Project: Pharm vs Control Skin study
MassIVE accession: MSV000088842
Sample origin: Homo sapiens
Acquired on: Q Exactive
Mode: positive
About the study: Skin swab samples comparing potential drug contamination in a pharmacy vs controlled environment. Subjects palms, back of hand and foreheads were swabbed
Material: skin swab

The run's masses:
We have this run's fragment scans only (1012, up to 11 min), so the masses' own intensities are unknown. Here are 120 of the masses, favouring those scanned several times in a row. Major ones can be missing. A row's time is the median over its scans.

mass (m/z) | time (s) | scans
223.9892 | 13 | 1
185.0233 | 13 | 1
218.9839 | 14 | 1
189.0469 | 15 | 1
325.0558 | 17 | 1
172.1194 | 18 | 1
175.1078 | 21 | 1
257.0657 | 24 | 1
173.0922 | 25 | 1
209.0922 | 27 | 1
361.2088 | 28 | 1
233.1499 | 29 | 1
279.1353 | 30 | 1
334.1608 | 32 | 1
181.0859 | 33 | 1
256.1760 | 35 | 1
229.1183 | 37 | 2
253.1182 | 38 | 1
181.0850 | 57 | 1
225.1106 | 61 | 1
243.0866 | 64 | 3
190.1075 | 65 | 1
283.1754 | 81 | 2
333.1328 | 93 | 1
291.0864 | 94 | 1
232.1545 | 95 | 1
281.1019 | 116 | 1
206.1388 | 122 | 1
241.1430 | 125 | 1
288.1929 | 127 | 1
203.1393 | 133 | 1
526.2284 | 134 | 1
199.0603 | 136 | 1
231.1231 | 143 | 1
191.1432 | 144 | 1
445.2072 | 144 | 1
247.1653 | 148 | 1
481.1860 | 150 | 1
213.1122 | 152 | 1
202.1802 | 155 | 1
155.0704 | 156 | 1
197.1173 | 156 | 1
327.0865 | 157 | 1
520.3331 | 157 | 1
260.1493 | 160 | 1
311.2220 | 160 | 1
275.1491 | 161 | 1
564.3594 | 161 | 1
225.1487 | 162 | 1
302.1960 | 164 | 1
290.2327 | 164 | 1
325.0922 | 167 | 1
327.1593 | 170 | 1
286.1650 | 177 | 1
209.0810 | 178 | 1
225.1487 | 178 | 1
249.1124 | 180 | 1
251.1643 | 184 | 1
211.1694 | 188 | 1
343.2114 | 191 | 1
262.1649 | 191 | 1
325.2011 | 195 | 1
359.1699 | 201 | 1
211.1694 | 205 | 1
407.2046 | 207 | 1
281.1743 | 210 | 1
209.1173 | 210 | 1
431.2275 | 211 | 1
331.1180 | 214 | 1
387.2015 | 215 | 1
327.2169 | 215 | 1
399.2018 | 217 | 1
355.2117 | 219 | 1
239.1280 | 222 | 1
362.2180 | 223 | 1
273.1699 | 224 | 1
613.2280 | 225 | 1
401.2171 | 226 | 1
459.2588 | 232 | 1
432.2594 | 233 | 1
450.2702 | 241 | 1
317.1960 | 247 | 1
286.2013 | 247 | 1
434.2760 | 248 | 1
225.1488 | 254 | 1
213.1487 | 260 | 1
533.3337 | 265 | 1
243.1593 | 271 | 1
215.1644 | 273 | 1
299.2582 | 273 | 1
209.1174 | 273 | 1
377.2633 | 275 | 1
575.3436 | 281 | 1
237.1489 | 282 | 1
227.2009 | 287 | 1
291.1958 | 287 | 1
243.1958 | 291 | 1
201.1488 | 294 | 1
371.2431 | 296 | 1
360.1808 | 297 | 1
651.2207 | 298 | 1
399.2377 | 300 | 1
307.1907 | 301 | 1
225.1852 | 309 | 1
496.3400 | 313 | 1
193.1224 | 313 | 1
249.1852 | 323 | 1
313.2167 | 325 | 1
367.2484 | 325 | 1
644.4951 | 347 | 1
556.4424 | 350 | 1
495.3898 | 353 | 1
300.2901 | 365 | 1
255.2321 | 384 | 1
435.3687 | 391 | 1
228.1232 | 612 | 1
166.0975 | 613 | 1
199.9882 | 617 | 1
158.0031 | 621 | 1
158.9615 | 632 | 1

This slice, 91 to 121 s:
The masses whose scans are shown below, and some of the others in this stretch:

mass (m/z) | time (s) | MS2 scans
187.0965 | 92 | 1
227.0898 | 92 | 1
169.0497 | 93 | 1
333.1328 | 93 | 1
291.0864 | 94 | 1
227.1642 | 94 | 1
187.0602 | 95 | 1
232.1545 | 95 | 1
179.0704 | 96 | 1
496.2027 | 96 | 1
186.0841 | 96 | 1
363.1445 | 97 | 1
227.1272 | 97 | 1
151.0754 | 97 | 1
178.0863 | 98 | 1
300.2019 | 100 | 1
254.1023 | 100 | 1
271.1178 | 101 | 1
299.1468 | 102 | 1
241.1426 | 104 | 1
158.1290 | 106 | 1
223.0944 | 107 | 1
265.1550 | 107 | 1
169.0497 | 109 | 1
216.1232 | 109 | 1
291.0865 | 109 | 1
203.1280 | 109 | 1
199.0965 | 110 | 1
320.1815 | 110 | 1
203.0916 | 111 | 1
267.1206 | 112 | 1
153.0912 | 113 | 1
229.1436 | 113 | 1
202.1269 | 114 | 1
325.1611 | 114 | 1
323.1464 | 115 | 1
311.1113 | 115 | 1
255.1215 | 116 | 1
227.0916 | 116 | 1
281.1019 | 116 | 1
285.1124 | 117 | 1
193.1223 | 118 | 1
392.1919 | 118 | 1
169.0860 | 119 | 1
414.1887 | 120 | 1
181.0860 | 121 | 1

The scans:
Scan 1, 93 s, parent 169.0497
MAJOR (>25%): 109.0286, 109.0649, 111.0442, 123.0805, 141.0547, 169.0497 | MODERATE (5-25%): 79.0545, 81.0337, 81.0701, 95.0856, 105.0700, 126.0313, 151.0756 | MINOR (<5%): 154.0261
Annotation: C8H9O4+; most likely C8H8O4 as [M+H]+. No structure assigned.
Structure candidates for C8H8O4 [M+H]+, most likely first: 2,6-Dimethoxyquinone, COC1=CC(=O)C=C(OC)C1=O: 18%; 2,5-Dimethoxy-1,4-benzoquinone, COC1=CC(=O)C(OC)=CC1=O: 14%; 4,5-dimethoxycyclohexa-3,5-diene-1,2-dione, COC1=CC(=O)C(=O)C=C1OC: 5%; 3,5-dimethoxycyclohexa-3,5-diene-1,2-dione, COC1=CC(=O)C(=O)C(OC)=C1: 4%; other: 59%
Fragment ions: m/z 79.0545 C6H7+ (C2H2O4 lost); m/z 81.0337 C5H5O+ (C3H4O3 lost); m/z 81.0701 C6H9+ (C2O4 lost); m/z 109.0286 C6H5O2+ (C2H4O2 lost); m/z 111.0442 C6H7O2+ (C2H2O2 lost); m/z 126.0313 C6H6O3+•; m/z 141.0547 C7H9O3+ (CO lost); m/z 169.0497 C8H9O4+ (precursor)

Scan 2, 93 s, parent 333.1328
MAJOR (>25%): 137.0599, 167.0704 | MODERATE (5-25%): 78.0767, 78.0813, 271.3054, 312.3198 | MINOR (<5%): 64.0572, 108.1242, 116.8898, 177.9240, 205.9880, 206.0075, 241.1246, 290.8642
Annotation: The ion is C18H21O6+.
Fragment ions: m/z 137.0599 C8H9O2+; m/z 167.0704 C9H11O3+

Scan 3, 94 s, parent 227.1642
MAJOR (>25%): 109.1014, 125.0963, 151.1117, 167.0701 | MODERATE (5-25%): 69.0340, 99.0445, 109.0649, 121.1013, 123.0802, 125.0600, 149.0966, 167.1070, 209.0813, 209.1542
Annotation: C13H23O3+; most likely C13H22O3 as [M+H]+. No structure assigned.
Fragment ions: m/z 69.0340 C4H5O+; m/z 99.0445 C5H7O2+; m/z 109.0649 C7H9O+; m/z 109.1014 C8H13+; m/z 121.1013 C9H13+; m/z 123.0802 C8H11O+; m/z 125.0600 C7H9O2+; m/z 125.0963 C8H13O+; m/z 149.0966 C10H13O+; m/z 151.1117 C10H15O+ (C3H8O2 lost); m/z 167.1070 C10H15O2+ (C3H8O lost); m/z 209.1542 C13H21O2+ (H2O lost)

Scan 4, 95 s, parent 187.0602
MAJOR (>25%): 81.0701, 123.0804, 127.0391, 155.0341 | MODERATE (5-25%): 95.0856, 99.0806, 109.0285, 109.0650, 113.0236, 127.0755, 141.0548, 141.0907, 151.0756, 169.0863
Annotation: C8H11O5+; most likely C8H10O5 as [M+H]+. No structure assigned.
Structure candidates for C8H10O5 [M+H]+, most likely first: methyl 2-(3-methoxy-5-oxo-2H-furan-2-yl)acetate, COC(=O)CC1OC(=O)C=C1OC: 18%; other: 82%
Fragment ions: m/z 81.0701 C6H9+; m/z 99.0806 C6H11O+ (C2O4 lost); m/z 109.0285 C6H5O2+ (C2H6O3 lost); m/z 109.0650 C7H9O+ (CH2O4 lost); m/z 113.0236 C5H5O3+ (C3H6O2 lost); m/z 127.0391 C6H7O3+ (C2H4O2 lost); m/z 141.0548 C7H9O3+ (CH2O2 lost); m/z 155.0341 C7H7O4+ (CH4O lost)

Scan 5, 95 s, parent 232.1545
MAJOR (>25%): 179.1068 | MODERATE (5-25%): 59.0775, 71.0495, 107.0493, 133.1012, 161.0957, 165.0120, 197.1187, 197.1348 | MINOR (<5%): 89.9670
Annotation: C11H22NO4+; most likely C11H18O4 as [M+NH4]+. No structure assigned.
Fragment ions: m/z 71.0495 C4H7O+; m/z 107.0493 C7H7O+; m/z 133.1012 C10H13+; m/z 161.0957 C11H13O+; m/z 179.1068 C11H15O2+ (2 H2O + NH3 lost)

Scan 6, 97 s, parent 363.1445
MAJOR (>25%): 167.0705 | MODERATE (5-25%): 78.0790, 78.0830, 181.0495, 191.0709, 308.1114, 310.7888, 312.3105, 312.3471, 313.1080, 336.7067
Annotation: C19H23O7+; most likely C19H22O7 as [M+H]+. No structure assigned.
Fragment ions: m/z 167.0705 C9H11O3+; m/z 181.0495 C9H9O4+; m/z 191.0709 C11H11O3+; m/z 313.1080 C18H17O5+

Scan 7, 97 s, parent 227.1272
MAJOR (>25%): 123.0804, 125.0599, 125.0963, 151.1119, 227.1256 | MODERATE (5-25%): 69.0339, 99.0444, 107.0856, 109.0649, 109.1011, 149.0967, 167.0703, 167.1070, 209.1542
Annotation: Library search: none. No confident formula. Precursor loses C2H4O2 to 167.1070. Small ions: 167.1070 C10H15O2+, 151.1119 C10H15O+, 149.0967 C10H13O+, 125.0963 C8H13O+, 125.0599 C7H9O2+, 123.0804 C8H11O+, 109.1011 C8H13+, 109.0649 C7H9O+, 107.0856 C8H11+, 99.0444 C5H7O2+, 69.0339 C4H5O+.

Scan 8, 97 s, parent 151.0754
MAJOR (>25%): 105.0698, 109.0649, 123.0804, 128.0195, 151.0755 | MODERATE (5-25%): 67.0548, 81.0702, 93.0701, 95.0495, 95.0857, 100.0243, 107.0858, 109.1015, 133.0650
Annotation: The ion is C9H11O2+.
Fragment ions: m/z 67.0548 C5H7+ (C4H4O2 lost); m/z 81.0702 C6H9+ (C3H2O2 lost); m/z 93.0701 C7H9+ (C2H2O2 lost); m/z 95.0495 C6H7O+ (C3H4O lost); m/z 95.0857 C7H11+ (C2O2 lost); m/z 105.0698 C8H9+ (CH2O2 lost); m/z 107.0858 C8H11+ (CO2 lost); m/z 109.0649 C7H9O+ (C2H2O lost); m/z 123.0804 C8H11O+ (CO lost); m/z 133.0650 C9H9O+ (H2O lost); m/z 151.0755 C9H11O2+ (precursor)

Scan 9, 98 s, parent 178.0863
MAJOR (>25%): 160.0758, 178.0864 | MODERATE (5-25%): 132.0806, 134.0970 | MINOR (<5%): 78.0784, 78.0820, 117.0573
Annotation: C10H12NO2+; most likely C10H11NO2 as [M+H]+. No structure assigned.
Structure candidates for C10H11NO2 [M+H]+, most likely first: CN1CC23CC1C=CC2=CC(=O)O3: 6%; 3-(methylaminomethyl)-3H-2-benzofuran-1-one, CNCC1OC(=O)c2ccccc21: 6%; other: 88%
Fragment ions: m/z 132.0806 C9H10N+ (CH2O2 lost); m/z 134.0970 C9H12N+ (CO2 lost); m/z 160.0758 C10H10NO+ (H2O lost); m/z 178.0864 C10H12NO2+ (precursor)

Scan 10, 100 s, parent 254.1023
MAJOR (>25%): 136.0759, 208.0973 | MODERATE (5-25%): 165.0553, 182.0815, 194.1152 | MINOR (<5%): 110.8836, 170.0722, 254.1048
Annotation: C12H16NO5+; most likely C12H15NO5 as [M+H]+. No structure assigned.
Structure candidates for C12H15NO5 [M+H]+, most likely first: N-Lactoyl-tyrosine (N-Lac-Tyr), CC(O)C(=O)NC(Cc1ccc(O)cc1)C(=O)O: 13%; other: 87%
Fragment ions: m/z 136.0759 C8H10NO+; m/z 165.0553 C9H9O3+ (C3H7NO2 lost); m/z 182.0815 C9H12NO3+ (C3H4O2 lost); m/z 208.0973 C11H14NO3+ (CH2O2 lost); m/z 254.1048 C12H16NO5+ (precursor)

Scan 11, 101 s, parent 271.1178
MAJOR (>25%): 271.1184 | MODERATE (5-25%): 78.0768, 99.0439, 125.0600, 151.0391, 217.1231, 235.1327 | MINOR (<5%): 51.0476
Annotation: Best ion formula, uncertain: C13H19O6+. The call may need more than this one scan.

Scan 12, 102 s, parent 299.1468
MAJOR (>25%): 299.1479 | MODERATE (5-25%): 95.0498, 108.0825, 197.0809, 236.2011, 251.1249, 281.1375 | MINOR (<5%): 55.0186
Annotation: C13H24NaO6+; most likely C13H24O6 as [M+Na]+. No structure assigned.
Fragment ions: m/z 55.0186 C3H3O+; m/z 95.0498 C6H7O+; m/z 197.0809 C10H13O4+; m/z 251.1249 C12H20NaO4+ (CH4O2 lost); m/z 299.1479 C13H24NaO6+ (precursor)

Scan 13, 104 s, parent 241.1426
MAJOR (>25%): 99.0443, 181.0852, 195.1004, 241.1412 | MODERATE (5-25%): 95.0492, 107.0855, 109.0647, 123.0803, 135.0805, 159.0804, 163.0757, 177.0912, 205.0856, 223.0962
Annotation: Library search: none. No confident formula. Precursor loses C2H6O to 195.1004. Small ions: 135.0805 C9H11O+, 123.0803 C8H11O+, 109.0647 C7H9O+, 107.0855 C8H11+, 99.0443 C5H7O2+, 95.0492 C6H7O+.

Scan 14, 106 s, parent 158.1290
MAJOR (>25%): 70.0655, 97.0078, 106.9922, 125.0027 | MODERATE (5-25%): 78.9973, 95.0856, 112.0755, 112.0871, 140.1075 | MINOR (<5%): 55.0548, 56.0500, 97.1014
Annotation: Best ion formula, uncertain: C7H16N3O+. Some main peaks are unassigned, so the spectrum may be mixed.

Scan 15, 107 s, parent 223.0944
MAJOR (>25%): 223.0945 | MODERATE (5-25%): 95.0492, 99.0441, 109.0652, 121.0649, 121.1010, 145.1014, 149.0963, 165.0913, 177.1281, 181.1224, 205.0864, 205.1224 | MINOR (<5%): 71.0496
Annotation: C10H16NaO4+; most likely C10H16O4 as [M+Na]+. No structure assigned. A better scan would help confirm this.
Fragment ions: m/z 71.0496 C4H7O+; m/z 95.0492 C6H7O+; m/z 99.0441 C5H7O2+; m/z 109.0652 C7H9O+; m/z 121.0649 C8H9O+; m/z 121.1010 C9H13+; m/z 149.0963 C10H13O+; m/z 165.0913 C10H13O2+; m/z 223.0945 C10H16NaO4+ (precursor)

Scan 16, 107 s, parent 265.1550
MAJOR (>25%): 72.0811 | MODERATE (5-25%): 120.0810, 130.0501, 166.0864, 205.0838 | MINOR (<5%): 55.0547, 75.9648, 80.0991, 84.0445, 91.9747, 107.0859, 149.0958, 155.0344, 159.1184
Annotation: [M+H]+ of C14H20N2O3; probably Valylphenylalanine, CC(C)C(N)C(=O)NC(Cc1ccccc1)C(=O)O or a near isomer. Class: Carboxylic acids and derivatives.
Fragment ions: m/z 72.0811 C4H10N+; m/z 120.0810 C8H10N+; m/z 130.0501 C5H8NO3+; m/z 166.0864 C9H12NO2+ (C5H9NO lost)

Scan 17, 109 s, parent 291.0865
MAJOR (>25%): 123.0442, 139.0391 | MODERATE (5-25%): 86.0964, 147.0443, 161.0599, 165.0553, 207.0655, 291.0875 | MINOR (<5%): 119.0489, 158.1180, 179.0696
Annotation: Neutral formula C15H14O6 ([M+H]+); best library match epicatechin, SMILES Oc1cc(O)c2c(c1)OC(c1ccc(O)c(O)c1)C(O)C2. Ambiguous: 3`,4,4`,5,7-Pentahydroxyflavan (Oc1cc(O)c2c(c1)OC(c1ccc(O)c(O)c1)CC2O) fits too.
Fragment ions: m/z 119.0489 C8H7O+; m/z 123.0442 C7H7O2+; m/z 139.0391 C7H7O3+; m/z 147.0443 C9H7O2+; m/z 161.0599 C10H9O2+; m/z 165.0553 C9H9O3+; m/z 179.0696 C10H11O3+; m/z 207.0655 C11H11O4+ (C4H4O2 lost); m/z 291.0875 C15H15O6+ (precursor)

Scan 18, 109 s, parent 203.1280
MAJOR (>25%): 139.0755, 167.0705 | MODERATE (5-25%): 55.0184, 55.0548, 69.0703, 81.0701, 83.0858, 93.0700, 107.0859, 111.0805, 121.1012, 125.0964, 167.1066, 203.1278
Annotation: Tentatively Sebacic acid, O=C(O)CCCCCCCCC(=O)O or a related isomer (C10H18O4, [M+H]+).
Structure candidates for C10H18O4 [M+H]+, most likely first: Sebacic acid, O=C(O)CCCCCCCCC(=O)O: 43%; other: 57%
Fragment ions: m/z 55.0184 C3H3O+; m/z 55.0548 C4H7+; m/z 69.0703 C5H9+; m/z 81.0701 C6H9+; m/z 83.0858 C6H11+; m/z 93.0700 C7H9+; m/z 107.0859 C8H11+; m/z 111.0805 C7H11O+ (C3H8O3 lost); m/z 121.1012 C9H13+; m/z 125.0964 C8H13O+ (C2H6O3 lost); m/z 139.0755 C8H11O2+; m/z 167.1066 C10H15O2+ (2 H2O lost); m/z 203.1278 C10H19O4+ (precursor)

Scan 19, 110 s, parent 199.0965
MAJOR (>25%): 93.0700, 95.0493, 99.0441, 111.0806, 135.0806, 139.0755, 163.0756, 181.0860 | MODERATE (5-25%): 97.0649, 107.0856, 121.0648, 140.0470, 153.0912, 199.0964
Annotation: The ion is C10H15O4+.
Fragment ions: m/z 93.0700 C7H9+; m/z 95.0493 C6H7O+; m/z 97.0649 C6H9O+; m/z 99.0441 C5H7O2+; m/z 107.0856 C8H11+ (C2H4O4 lost); m/z 111.0806 C7H11O+ (C3H4O3 lost); m/z 121.0648 C8H9O+ (C2H6O3 lost); m/z 135.0806 C9H11O+ (CH2O2 + H2O lost); m/z 139.0755 C8H11O2+ (C2H4O2 lost); m/z 140.0470 C7H8O3+•; m/z 153.0912 C9H13O2+ (CH2O2 lost); m/z 163.0756 C10H11O2+ (2 H2O lost); m/z 181.0860 C10H13O3+ (H2O lost); m/z 199.0964 C10H15O4+ (precursor)

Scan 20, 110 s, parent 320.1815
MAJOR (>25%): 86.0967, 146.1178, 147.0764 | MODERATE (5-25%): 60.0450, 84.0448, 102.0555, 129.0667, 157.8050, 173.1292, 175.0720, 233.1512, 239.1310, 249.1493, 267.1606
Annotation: C13H26N3O6+; most likely C13H25N3O6 as [M+H]+. No structure assigned.
Structure candidates for C13H25N3O6 [M+H]+, most likely first: COC(=O)C(CC(C)C)NC(=O)C(CO)NC(=O)C(N)CO (in silico): 19%; CCC(C)C(NC(=O)C(CO)NC(=O)C(N)CO)C(=O)OC (in silico): 3%; other: 78%
Fragment ions: m/z 60.0450 C2H6NO+; m/z 84.0448 C4H6NO+; m/z 86.0967 C5H12N+; m/z 102.0555 C4H8NO2+; m/z 129.0667 C5H9N2O2+; m/z 146.1178 C7H16NO2+; m/z 147.0764 C5H11N2O3+; m/z 173.1292 C8H17N2O2+; m/z 175.0720 C6H11N2O4+

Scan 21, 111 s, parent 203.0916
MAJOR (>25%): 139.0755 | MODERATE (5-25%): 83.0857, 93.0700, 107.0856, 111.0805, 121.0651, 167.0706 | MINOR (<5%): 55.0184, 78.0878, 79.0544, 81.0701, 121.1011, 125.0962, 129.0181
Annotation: C9H15O5+; most likely C9H14O5 as [M+H]+. No structure assigned.
Fragment ions: m/z 83.0857 C6H11+; m/z 93.0700 C7H9+; m/z 107.0856 C8H11+ (CH4O5 lost); m/z 111.0805 C7H11O+ (C2H4O4 lost); m/z 121.0651 C8H9O+; m/z 125.0962 C8H13O+ (CH2O4 lost); m/z 129.0181 C5H5O4+ (C4H10O lost); m/z 139.0755 C8H11O2+ (CH2O2 + H2O lost); m/z 167.0706 C9H11O3+ (2 H2O lost)

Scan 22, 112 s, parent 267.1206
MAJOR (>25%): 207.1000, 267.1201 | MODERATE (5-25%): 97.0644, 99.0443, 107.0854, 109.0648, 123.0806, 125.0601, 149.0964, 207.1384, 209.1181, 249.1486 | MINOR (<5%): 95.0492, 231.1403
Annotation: Best ion formula, uncertain: C12H20NaO5+. A better scan would help confirm this.
Fragment ions: m/z 95.0492 C6H7O+; m/z 97.0644 C6H9O+; m/z 99.0443 C5H7O2+; m/z 107.0854 C8H11+; m/z 109.0648 C7H9O+; m/z 123.0806 C8H11O+; m/z 125.0601 C7H9O2+; m/z 149.0964 C10H13O+; m/z 207.1000 C10H16NaO3+ (C2H4O2 lost); m/z 209.1181 C12H17O3+; m/z 267.1201 C12H20NaO5+ (precursor)

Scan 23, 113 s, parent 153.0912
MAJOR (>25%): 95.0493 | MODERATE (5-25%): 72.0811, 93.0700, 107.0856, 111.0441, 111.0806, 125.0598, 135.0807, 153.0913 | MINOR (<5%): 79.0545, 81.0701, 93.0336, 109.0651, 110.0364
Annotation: The ion is C9H13O2+.
Fragment ions: m/z 81.0701 C6H9+ (C3H4O2 lost); m/z 93.0700 C7H9+ (C2H4O2 lost); m/z 95.0493 C6H7O+ (C3H6O lost); m/z 107.0856 C8H11+ (CH2O2 lost); m/z 111.0441 C6H7O2+ (C3H6 lost); m/z 111.0806 C7H11O+ (C2H2O lost); m/z 125.0598 C7H9O2+ (C2H4 lost); m/z 135.0807 C9H11O+ (H2O lost); m/z 153.0913 C9H13O2+ (precursor)

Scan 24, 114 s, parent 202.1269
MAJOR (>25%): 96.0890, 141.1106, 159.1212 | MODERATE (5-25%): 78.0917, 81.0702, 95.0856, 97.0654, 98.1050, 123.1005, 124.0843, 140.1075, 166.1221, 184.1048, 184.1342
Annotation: The ion is C9H17N2O3+. The selected precursor is its M+1 isotope peak.

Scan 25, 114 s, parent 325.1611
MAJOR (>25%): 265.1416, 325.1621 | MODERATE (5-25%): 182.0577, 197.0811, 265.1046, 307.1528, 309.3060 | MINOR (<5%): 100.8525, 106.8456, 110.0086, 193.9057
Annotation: Best ion formula, uncertain: C15H26NaO6+.
Fragment ions: m/z 197.0811 C10H13O4+; m/z 265.1046 C12H18NaO5+ (C3H8O lost); m/z 265.1416 C13H22NaO4+ (C2H4O2 lost); m/z 307.1528 C15H24NaO5+ (H2O lost); m/z 325.1621 C15H26NaO6+ (precursor)

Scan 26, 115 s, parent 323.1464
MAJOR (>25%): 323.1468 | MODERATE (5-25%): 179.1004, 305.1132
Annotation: Best ion formula, uncertain: C15H24NaO6+. A better scan would help confirm this.

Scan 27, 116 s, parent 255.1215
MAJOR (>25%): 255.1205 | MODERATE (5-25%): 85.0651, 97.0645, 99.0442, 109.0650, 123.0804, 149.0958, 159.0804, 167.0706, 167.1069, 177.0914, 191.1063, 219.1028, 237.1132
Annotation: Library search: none. No confident formula. Precursor loses CH2O2 + H2O to 191.1063. Small ions: 167.1069 C10H15O2+, 167.0706 C9H11O3+, 149.0958 C10H13O+, 123.0804 C8H11O+, 109.0650 C7H9O+, 99.0442 C5H7O2+, 97.0645 C6H9O+, 85.0651 C5H9O+.

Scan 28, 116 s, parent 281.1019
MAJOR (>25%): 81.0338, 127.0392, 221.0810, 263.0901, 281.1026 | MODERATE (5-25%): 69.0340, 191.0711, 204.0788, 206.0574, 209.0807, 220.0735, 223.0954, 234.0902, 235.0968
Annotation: The ion is C14H17O6+.
Fragment ions: m/z 69.0340 C4H5O+; m/z 81.0338 C5H5O+; m/z 127.0392 C6H7O3+; m/z 191.0711 C11H11O3+ (C3H6O3 lost); m/z 204.0788 C12H12O3+•; m/z 206.0574 C11H10O4+•; m/z 209.0807 C11H13O4+ (C3H4O2 lost); m/z 220.0735 C12H12O4+•; m/z 221.0810 C12H13O4+ (C2H4O2 lost); m/z 235.0968 C13H15O4+ (CH2O2 lost); m/z 281.1026 C14H17O6+ (precursor)

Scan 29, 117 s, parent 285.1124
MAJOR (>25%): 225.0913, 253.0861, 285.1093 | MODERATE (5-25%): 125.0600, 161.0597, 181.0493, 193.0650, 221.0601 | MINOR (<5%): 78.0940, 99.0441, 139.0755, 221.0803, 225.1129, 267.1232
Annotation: The ion is C17H17O4+.
Fragment ions: m/z 99.0441 C5H7O2+; m/z 125.0600 C7H9O2+; m/z 139.0755 C8H11O2+; m/z 161.0597 C10H9O2+; m/z 181.0493 C9H9O4+; m/z 193.0650 C14H9O+ (C3H8O3 lost); m/z 221.0601 C15H9O2+; m/z 221.0803 C12H13O4+ (C5H4 lost); m/z 225.0913 C15H13O2+ (C2H4O2 lost); m/z 253.0861 C16H13O3+ (CH4O lost); m/z 285.1093 C17H17O4+ (precursor)

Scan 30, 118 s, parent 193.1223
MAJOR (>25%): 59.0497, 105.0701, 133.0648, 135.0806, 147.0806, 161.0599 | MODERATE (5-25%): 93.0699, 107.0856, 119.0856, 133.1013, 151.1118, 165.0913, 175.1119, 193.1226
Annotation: The ion is C12H17O2+.
Fragment ions: m/z 59.0497 C3H7O+; m/z 93.0699 C7H9+; m/z 105.0701 C8H9+ (C4H8O2 lost); m/z 107.0856 C8H11+ (C4H6O2 lost); m/z 119.0856 C9H11+ (C3H6O2 lost); m/z 133.0648 C9H9O+ (C3H8O lost); m/z 133.1013 C10H13+ (C2H4O2 lost); m/z 135.0806 C9H11O+ (C3H6O lost); m/z 147.0806 C10H11O+ (C2H6O lost); m/z 151.1118 C10H15O+ (C2H2O lost); m/z 165.0913 C10H13O2+ (C2H4 lost); m/z 175.1119 C12H15O+ (H2O lost); m/z 193.1226 C12H17O2+ (precursor)

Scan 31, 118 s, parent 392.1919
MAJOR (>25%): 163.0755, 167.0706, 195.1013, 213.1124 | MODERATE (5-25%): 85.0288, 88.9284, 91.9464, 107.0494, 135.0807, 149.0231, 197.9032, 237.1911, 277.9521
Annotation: Tentatively Dihydrosyringin, COc1cc(CCCO)cc(OC)c1OC1OC(CO)C(O)C(O)C1O or a related isomer (C17H26O9, [M+NH4]+).
Fragment ions: m/z 85.0288 C4H5O2+; m/z 107.0494 C7H7O+; m/z 135.0807 C9H11O+; m/z 149.0231 C8H5O3+; m/z 163.0755 C10H11O2+; m/z 167.0706 C9H11O3+; m/z 195.1013 C11H15O3+; m/z 213.1124 C11H17O4+

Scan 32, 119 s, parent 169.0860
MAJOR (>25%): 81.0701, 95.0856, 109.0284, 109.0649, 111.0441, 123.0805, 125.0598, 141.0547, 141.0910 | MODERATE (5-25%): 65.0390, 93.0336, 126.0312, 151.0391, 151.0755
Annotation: The ion is C9H13O3+.
Fragment ions: m/z 65.0390 C5H5+; m/z 81.0701 C6H9+ (C3H4O3 lost); m/z 93.0336 C6H5O+ (C3H8O2 lost); m/z 95.0856 C7H11+ (C2H2O3 lost); m/z 109.0284 C6H5O2+ (C3H8O lost); m/z 109.0649 C7H9O+ (C2H4O2 lost); m/z 111.0441 C6H7O2+ (C3H6O lost); m/z 123.0805 C8H11O+ (CH2O2 lost); m/z 125.0598 C7H9O2+ (C2H4O lost); m/z 126.0312 C6H6O3+•; m/z 141.0547 C7H9O3+ (C2H4 lost); m/z 141.0910 C8H13O2+ (CO lost); m/z 151.0755 C9H11O2+ (H2O lost)

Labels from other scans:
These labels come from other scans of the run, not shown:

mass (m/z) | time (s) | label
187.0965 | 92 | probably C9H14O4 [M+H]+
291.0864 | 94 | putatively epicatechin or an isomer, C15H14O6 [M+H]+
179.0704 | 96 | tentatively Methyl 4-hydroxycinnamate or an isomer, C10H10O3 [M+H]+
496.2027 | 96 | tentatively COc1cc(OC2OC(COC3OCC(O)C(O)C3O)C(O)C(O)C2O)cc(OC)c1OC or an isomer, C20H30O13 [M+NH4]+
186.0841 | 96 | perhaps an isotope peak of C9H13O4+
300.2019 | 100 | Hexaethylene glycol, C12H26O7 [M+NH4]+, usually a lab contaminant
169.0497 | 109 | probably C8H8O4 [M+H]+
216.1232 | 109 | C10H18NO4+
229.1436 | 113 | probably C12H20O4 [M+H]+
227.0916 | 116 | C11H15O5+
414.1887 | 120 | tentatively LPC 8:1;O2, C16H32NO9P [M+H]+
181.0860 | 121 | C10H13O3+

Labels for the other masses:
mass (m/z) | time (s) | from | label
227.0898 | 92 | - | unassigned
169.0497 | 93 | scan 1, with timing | probably [M+H-H2O]+ of the molecule that gives 187.0602 (C8H10O5)
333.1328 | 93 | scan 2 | C18H21O6+
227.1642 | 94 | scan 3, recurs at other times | probably C13H22O3 [M+H]+ (perhaps background, or a peak's tail)
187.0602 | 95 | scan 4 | probably C8H10O5 [M+H]+
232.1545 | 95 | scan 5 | probably C11H18O4 [M+NH4]+
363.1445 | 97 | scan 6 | probably C19H22O7 [M+H]+
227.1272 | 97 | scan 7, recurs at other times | unassigned (perhaps background, or a peak's tail)
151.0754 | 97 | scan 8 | C9H11O2+
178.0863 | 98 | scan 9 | probably C10H11NO2 [M+H]+
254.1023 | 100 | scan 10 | probably C12H15NO5 [M+H]+
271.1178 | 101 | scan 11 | tentatively C13H19O6+
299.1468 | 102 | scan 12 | probably C13H24O6 [M+Na]+
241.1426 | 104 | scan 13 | unassigned
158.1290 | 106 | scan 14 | tentatively C7H16N3O+ (the spectrum may be mixed)
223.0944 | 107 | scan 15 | probably C10H16O4 [M+Na]+
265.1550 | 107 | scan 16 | likely Valylphenylalanine or an isomer, C14H20N2O3 [M+H]+
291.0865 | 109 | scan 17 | putatively epicatechin or an isomer, C15H14O6 [M+H]+
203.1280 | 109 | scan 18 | tentatively Sebacic acid or an isomer, C10H18O4 [M+H]+
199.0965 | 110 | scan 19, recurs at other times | C10H15O4+ (perhaps background, or a peak's tail)
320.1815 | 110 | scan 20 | probably C13H25N3O6 [M+H]+
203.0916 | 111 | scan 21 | probably C9H14O5 [M+H]+
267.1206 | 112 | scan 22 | tentatively C12H20NaO5+
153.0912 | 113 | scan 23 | C9H13O2+
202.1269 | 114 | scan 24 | perhaps an isotope peak of C9H17N2O3+
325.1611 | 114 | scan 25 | tentatively C15H26NaO6+
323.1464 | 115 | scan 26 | tentatively C15H24NaO6+
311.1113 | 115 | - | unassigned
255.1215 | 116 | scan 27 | unassigned
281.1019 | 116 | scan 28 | C14H17O6+
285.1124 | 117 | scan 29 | C17H17O4+
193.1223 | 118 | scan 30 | C12H17O2+
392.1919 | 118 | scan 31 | tentatively Dihydrosyringin or an isomer, C17H26O9 [M+NH4]+
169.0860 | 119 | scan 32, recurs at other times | C9H13O3+ (perhaps background, or a peak's tail)

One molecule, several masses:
- At 95 s, 2 masses probably come from one molecule, C8H10O5: 187.0602 [M+H]+ and 169.0497 [M+H-H2O]+.